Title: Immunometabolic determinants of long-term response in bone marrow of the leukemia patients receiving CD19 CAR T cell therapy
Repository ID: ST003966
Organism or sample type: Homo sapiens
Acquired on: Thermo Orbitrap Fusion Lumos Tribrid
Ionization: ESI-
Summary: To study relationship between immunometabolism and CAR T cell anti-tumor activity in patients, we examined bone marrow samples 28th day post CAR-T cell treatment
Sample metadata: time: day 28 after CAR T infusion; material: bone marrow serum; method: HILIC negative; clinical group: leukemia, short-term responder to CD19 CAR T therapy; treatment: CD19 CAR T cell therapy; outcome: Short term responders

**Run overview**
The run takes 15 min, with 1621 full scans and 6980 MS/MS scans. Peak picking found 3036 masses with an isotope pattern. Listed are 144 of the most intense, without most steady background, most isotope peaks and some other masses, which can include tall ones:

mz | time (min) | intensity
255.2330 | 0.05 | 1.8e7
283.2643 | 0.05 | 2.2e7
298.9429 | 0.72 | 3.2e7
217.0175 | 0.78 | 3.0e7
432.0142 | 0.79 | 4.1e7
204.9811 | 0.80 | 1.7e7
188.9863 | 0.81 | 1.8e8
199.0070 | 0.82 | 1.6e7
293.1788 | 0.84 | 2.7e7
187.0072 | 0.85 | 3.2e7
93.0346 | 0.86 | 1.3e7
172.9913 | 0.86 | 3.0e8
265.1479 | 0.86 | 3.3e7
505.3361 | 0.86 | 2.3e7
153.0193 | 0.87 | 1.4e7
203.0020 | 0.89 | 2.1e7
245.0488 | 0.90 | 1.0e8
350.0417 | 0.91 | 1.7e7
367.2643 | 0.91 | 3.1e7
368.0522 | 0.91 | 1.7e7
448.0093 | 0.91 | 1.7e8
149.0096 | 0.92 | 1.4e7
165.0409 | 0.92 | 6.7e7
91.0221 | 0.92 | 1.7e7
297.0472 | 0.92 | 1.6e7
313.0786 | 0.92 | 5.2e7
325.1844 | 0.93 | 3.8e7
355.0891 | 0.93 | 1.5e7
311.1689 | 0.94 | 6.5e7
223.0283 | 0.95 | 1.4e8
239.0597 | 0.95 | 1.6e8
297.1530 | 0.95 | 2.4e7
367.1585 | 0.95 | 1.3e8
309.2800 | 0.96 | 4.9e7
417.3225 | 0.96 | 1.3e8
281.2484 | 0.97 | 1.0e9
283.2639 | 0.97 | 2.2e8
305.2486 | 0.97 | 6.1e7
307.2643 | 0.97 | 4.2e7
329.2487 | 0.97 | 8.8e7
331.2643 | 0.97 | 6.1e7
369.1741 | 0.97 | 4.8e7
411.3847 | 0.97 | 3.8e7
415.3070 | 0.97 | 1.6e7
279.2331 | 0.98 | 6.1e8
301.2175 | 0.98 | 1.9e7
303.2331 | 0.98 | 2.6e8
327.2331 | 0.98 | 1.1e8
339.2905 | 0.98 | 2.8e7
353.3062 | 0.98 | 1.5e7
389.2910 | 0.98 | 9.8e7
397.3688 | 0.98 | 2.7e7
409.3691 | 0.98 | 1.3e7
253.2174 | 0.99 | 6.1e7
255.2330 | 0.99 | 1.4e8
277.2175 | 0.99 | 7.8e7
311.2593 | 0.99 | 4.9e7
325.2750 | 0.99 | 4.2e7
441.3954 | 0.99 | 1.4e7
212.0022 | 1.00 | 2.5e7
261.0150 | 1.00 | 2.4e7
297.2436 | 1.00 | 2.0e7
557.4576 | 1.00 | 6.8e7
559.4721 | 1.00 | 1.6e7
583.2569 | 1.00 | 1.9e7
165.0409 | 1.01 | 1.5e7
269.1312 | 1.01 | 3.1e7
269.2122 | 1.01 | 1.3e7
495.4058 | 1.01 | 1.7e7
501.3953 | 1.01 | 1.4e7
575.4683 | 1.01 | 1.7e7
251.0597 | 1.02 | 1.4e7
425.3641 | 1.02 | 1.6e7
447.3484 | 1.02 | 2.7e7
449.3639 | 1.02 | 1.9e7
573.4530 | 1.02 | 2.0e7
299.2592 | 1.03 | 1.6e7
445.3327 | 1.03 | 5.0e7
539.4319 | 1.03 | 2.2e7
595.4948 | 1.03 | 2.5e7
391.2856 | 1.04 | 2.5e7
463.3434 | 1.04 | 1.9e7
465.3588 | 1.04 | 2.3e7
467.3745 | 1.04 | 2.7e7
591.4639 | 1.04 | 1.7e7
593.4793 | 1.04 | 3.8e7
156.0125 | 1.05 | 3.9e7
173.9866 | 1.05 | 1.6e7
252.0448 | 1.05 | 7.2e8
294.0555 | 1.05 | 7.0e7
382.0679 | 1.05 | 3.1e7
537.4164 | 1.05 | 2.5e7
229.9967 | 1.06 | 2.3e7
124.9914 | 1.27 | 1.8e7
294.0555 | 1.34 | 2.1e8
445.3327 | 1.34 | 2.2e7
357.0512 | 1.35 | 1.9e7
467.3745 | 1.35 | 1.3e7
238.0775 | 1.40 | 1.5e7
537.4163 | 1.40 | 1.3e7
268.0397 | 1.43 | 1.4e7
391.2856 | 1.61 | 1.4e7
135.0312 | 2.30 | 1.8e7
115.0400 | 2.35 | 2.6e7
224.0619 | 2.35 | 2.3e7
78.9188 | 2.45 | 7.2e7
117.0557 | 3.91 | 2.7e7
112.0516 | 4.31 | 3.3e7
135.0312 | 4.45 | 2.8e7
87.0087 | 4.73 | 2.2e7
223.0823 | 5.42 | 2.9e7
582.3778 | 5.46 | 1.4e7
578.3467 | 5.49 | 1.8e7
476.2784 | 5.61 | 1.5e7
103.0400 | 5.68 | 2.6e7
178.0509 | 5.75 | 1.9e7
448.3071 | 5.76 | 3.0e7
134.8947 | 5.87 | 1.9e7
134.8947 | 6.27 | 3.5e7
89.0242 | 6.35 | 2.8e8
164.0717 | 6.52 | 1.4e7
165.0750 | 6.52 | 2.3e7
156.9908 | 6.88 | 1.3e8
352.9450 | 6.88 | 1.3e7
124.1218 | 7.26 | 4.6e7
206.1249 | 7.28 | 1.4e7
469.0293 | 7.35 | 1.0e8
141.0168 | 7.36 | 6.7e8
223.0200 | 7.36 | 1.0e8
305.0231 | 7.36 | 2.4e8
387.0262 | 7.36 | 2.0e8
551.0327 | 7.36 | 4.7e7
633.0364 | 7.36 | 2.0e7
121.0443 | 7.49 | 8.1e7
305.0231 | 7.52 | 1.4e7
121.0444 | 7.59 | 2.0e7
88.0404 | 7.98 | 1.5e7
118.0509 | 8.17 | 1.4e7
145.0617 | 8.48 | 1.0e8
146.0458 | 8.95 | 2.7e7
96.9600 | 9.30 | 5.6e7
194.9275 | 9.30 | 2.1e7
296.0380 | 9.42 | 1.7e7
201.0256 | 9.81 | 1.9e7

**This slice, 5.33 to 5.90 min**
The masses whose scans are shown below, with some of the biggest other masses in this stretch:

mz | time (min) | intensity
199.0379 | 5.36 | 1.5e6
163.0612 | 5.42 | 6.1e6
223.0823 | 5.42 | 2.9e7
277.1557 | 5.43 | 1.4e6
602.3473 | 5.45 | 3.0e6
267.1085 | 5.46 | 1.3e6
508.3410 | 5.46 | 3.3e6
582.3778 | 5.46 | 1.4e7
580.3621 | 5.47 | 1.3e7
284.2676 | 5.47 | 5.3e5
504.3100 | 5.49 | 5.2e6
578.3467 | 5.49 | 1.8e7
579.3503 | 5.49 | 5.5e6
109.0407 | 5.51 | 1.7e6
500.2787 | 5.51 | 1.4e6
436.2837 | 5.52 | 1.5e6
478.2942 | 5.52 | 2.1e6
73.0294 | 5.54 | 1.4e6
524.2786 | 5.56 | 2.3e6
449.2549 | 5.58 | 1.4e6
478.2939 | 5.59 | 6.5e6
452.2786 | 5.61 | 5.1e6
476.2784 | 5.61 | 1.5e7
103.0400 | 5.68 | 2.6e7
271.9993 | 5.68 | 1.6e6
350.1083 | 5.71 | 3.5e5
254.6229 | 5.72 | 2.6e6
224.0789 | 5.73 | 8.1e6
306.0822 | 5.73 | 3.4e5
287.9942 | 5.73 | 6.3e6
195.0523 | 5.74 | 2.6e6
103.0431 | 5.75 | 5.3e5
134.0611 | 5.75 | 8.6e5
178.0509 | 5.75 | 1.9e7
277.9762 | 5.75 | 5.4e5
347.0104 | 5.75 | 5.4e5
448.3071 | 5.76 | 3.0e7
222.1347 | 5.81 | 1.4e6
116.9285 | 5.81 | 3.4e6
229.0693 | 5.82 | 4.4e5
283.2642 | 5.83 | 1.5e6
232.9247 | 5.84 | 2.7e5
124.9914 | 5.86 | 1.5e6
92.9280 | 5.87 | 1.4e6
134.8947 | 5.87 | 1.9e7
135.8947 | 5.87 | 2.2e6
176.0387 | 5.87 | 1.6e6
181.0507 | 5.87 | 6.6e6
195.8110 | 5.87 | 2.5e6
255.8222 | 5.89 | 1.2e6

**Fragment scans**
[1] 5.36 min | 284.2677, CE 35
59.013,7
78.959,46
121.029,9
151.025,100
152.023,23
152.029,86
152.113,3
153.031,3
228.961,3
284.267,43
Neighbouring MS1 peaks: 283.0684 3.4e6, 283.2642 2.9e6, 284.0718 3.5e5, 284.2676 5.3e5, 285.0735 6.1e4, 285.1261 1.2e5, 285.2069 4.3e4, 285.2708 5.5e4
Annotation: Composition C18H35O2-; not identified further. The selected precursor is its M+1 isotope peak.

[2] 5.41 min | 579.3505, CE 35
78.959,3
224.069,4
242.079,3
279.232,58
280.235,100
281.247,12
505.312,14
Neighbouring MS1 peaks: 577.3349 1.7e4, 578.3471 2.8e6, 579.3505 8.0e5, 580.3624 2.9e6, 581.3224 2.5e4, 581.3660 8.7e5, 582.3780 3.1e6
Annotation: Tentative composition C28H53NO9P-. The selected precursor is its M+1 isotope peak.

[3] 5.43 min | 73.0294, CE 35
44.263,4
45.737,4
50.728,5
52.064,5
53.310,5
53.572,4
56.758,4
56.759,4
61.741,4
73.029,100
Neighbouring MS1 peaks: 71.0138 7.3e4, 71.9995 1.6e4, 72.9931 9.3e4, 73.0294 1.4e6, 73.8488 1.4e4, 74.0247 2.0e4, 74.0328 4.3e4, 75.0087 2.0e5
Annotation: Composition C3H5O2-; not identified further. A better scan would help confirm this.

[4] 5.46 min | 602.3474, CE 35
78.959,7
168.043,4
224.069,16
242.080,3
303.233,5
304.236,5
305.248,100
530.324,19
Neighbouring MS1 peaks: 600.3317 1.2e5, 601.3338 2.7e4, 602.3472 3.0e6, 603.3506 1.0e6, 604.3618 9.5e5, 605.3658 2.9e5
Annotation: Likely the lipid LPC 20:4 (C28H50NO7P, [M+CH3COO]-). A better scan would help confirm this.
Peak assignments:
m/z 78.959 O3P-
m/z 224.069 C7H15NO5P-
m/z 530.324 C27H49NO7P-

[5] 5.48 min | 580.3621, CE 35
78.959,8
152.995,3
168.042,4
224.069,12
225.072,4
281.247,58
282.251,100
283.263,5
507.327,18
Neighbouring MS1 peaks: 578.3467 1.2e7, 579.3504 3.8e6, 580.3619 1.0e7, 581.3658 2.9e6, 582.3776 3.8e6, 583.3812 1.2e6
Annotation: Composition C28H55NO9P-; not identified further.

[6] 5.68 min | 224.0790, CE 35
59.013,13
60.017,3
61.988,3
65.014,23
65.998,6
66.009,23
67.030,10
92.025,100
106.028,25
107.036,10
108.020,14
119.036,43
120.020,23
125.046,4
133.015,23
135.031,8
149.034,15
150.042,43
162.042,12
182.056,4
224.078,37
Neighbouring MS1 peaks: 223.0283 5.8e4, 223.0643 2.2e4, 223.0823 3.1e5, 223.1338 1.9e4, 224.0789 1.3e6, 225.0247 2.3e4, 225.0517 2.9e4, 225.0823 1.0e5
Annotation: C8H11N5O3, seen as [M-H]-. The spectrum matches Acyclovir, Nc1nc2c(ncn2COCCO)c(=O)[nH]1 (MSI level 2). Belongs to Imidazopyrimidines.
Peak assignments:
m/z 59.013 C2H3O2-
m/z 65.014 C3HN2-
m/z 65.998 C3NO-
m/z 67.030 C3H3N2-
m/z 92.025 C4H2N3-
m/z 106.028 C4H2N4-•
m/z 107.036 C4H3N4-
m/z 108.020 C4H2N3O-
m/z 119.036 C5H3N4-
m/z 125.046 C4H5N4O-
m/z 135.031 C5H3N4O-
m/z 149.034 C5H3N5O-•
m/z 150.042 C5H4N5O- (piece *n1cnc2c(=O)[nH]c(N)nc21)
m/z 162.042 C6H4N5O- (piece *Cn1cnc2c(=O)[nH]c(N)nc21)
m/z 182.056 C7H8N3O3-
m/z 224.078 C8H10N5O3- (precursor)

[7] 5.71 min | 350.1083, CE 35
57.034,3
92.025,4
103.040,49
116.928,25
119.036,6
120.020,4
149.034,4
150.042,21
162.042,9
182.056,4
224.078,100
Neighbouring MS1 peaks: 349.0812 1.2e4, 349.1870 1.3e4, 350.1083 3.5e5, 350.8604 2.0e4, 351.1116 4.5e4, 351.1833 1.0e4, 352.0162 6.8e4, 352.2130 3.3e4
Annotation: Low-mass fragments fit 162.042 C6H4N5O-, 119.036 C5H3N4-, 103.040 C4H7O3-. No formula scored well. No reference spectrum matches.

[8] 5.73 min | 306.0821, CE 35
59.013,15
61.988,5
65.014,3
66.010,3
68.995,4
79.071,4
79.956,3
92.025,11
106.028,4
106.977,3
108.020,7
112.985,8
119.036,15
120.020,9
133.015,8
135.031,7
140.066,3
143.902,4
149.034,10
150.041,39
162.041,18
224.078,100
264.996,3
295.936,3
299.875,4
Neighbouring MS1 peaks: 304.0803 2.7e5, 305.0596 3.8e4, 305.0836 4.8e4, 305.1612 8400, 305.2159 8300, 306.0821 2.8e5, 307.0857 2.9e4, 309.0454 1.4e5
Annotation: Appears at about the same time as scan 6, and the two masses fit one molecule, C8H11N5O3, as [M-H]- there and [M-H+CH3COONa]- here. Without that clue: Low-mass fragments fit 162.041 C6H4N5O-, 135.031 C5H3N4O-, 119.036 C5H3N4-, 108.020 C4H2N3O-, 92.025 C4H2N3-, 59.013 C2H3O2-. No formula scored well. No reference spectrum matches.

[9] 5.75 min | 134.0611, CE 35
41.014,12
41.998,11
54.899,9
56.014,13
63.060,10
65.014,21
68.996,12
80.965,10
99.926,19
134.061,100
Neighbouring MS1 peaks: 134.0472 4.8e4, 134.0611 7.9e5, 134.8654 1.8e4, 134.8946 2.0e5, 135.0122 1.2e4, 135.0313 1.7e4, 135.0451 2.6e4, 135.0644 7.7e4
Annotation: Tentative composition C8H8NO-. A better scan would help confirm this.

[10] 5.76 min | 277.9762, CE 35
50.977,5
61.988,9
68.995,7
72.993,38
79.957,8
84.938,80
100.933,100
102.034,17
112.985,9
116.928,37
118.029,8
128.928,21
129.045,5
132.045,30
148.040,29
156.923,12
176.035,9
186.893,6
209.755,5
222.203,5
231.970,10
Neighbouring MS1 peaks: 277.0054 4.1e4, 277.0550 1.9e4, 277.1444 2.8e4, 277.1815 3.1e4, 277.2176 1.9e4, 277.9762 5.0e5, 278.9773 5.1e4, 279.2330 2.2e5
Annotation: Mass differences fit CH2O2 to 231.970. Low-mass fragments fit 72.993 C2HO3-. No formula scored well. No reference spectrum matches.

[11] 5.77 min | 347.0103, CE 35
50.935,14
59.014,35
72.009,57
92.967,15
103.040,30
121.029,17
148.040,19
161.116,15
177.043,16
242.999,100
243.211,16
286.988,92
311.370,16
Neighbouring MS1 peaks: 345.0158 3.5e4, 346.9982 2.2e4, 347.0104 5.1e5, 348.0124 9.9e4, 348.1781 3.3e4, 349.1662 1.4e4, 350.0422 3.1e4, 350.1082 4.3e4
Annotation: Mass differences fit C2H4O2 to 286.988. Low-mass fragments fit 103.040 C4H7O3-, 72.009 C2H2NO2-, 59.014 C2H3O2-. No formula scored well. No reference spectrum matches.

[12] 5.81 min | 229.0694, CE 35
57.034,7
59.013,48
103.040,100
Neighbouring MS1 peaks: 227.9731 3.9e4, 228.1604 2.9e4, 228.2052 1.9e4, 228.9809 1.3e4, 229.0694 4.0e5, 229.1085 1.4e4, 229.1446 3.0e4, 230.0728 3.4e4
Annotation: Low-mass fragments fit 103.040 C4H7O3-, 59.013 C2H3O2-, 57.034 C3H5O-. No formula scored well. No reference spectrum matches.

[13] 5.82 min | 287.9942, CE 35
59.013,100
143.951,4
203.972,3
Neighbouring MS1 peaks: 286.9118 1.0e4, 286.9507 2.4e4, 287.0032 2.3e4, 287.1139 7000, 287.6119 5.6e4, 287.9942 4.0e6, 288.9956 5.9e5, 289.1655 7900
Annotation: Low-mass fragments fit 59.013 C2H3O2-. Candidate ion formulas, none certain: C8H8N3O5P2-, score 0.46. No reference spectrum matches.

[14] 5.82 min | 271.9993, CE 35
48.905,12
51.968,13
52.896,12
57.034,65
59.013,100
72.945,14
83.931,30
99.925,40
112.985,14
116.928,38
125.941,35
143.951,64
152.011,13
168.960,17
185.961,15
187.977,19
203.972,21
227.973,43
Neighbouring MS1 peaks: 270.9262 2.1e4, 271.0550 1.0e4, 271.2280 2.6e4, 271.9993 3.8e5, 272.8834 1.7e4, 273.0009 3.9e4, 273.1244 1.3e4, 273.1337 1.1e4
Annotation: Likely inorganic or metal-containing ion.

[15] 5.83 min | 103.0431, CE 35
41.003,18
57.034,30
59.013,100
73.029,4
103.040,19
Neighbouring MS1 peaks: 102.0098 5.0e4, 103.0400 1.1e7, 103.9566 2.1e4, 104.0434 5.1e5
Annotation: No formula scored well. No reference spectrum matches. The spectrum may be mixed.

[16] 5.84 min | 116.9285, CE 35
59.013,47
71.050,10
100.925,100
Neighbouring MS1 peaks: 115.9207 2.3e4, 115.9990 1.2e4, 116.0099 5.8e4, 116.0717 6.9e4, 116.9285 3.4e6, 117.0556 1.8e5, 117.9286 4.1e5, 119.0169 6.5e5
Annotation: No formula scored well. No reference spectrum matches.

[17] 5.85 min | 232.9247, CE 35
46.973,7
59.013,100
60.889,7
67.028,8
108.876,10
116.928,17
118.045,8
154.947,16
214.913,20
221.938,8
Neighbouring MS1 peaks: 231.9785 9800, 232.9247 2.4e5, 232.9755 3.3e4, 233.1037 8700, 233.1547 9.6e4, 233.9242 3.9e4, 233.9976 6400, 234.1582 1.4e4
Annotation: Mass differences fit H2O to 214.913. No formula scored well. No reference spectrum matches.

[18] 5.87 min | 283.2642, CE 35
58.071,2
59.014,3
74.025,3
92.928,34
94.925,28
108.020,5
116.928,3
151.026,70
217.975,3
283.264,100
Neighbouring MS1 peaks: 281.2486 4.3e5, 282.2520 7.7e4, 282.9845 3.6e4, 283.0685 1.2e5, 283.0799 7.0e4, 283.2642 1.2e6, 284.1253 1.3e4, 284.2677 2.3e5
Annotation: C18H35O2-; most likely C18H36O2 as [M-H]-. No structure assigned. Much of the strong signal is not assigned to this ion.

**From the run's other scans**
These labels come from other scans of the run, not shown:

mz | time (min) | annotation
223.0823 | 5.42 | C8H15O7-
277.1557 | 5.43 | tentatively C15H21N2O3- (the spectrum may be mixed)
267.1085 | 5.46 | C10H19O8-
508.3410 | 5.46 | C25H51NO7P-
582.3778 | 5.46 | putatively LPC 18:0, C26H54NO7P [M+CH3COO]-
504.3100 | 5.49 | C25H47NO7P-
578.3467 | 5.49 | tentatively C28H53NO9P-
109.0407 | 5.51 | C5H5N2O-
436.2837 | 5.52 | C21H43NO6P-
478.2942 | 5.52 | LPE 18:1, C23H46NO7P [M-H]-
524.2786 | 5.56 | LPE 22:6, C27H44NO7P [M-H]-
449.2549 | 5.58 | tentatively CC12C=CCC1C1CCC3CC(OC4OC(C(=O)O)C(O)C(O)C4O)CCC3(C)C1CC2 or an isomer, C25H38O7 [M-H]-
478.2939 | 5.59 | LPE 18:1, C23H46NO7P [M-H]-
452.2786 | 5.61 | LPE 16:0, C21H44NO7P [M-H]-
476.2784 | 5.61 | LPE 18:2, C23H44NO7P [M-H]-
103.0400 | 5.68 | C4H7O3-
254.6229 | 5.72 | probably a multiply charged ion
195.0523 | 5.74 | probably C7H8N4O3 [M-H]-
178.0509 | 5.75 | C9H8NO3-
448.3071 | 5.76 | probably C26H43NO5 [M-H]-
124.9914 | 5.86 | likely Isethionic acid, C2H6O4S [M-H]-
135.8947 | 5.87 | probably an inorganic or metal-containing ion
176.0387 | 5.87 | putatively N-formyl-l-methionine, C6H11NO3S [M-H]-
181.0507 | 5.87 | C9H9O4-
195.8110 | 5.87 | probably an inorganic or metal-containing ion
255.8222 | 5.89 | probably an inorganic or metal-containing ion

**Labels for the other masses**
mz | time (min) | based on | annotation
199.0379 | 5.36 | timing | probably [M+Cl]- of the molecule that gives 223.0823 (C6H12O5)
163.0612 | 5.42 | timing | probably [M-H]- of the molecule that gives 223.0823 (C6H12O5)
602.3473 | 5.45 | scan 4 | likely LPC 20:4, C28H50NO7P [M+CH3COO]-
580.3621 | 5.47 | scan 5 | probably C28H55NO9P-
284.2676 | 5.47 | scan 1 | perhaps an isotope peak of C18H35O2-
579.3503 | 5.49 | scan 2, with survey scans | probably an isotope peak of 578.3467
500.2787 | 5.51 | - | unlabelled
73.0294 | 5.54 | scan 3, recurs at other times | probably C3H5O2- (perhaps background, or a peak's tail)
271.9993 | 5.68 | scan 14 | probably an inorganic or metal-containing ion
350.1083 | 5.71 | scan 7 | unlabelled
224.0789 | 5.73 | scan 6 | putatively Acyclovir, C8H11N5O3 [M-H]-
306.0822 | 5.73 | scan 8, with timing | probably [M-H+CH3COONa]- of the molecule that gives 224.0789 (putatively Acyclovir)
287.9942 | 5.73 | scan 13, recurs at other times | unlabelled (perhaps background, or a peak's tail)
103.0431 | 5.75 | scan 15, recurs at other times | unlabelled (perhaps background, or a peak's tail)
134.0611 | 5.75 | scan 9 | tentatively C8H8NO-
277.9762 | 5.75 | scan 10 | unlabelled
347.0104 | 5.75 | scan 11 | unlabelled
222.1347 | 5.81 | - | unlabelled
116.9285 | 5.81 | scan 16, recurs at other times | unlabelled (perhaps background, or a peak's tail)
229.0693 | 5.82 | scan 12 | unlabelled
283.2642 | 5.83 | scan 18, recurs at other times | probably C18H36O2 [M-H]- (the spectrum may be mixed) (perhaps background, or a peak's tail)
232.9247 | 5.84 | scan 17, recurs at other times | unlabelled (perhaps background, or a peak's tail)
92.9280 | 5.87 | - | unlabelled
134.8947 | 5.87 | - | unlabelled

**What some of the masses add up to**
- At 5.42 min, 3 masses probably come from one molecule, C6H12O5: 223.0823 [M+CH3COO]-, 163.0612 [M-H]- and 199.0379 [M+Cl]-.
- At 5.73 min, 2 masses probably come from one molecule, putatively Acyclovir (C8H11N5O3): 224.0789 [M-H]- and 306.0822 [M-H+CH3COONa]-.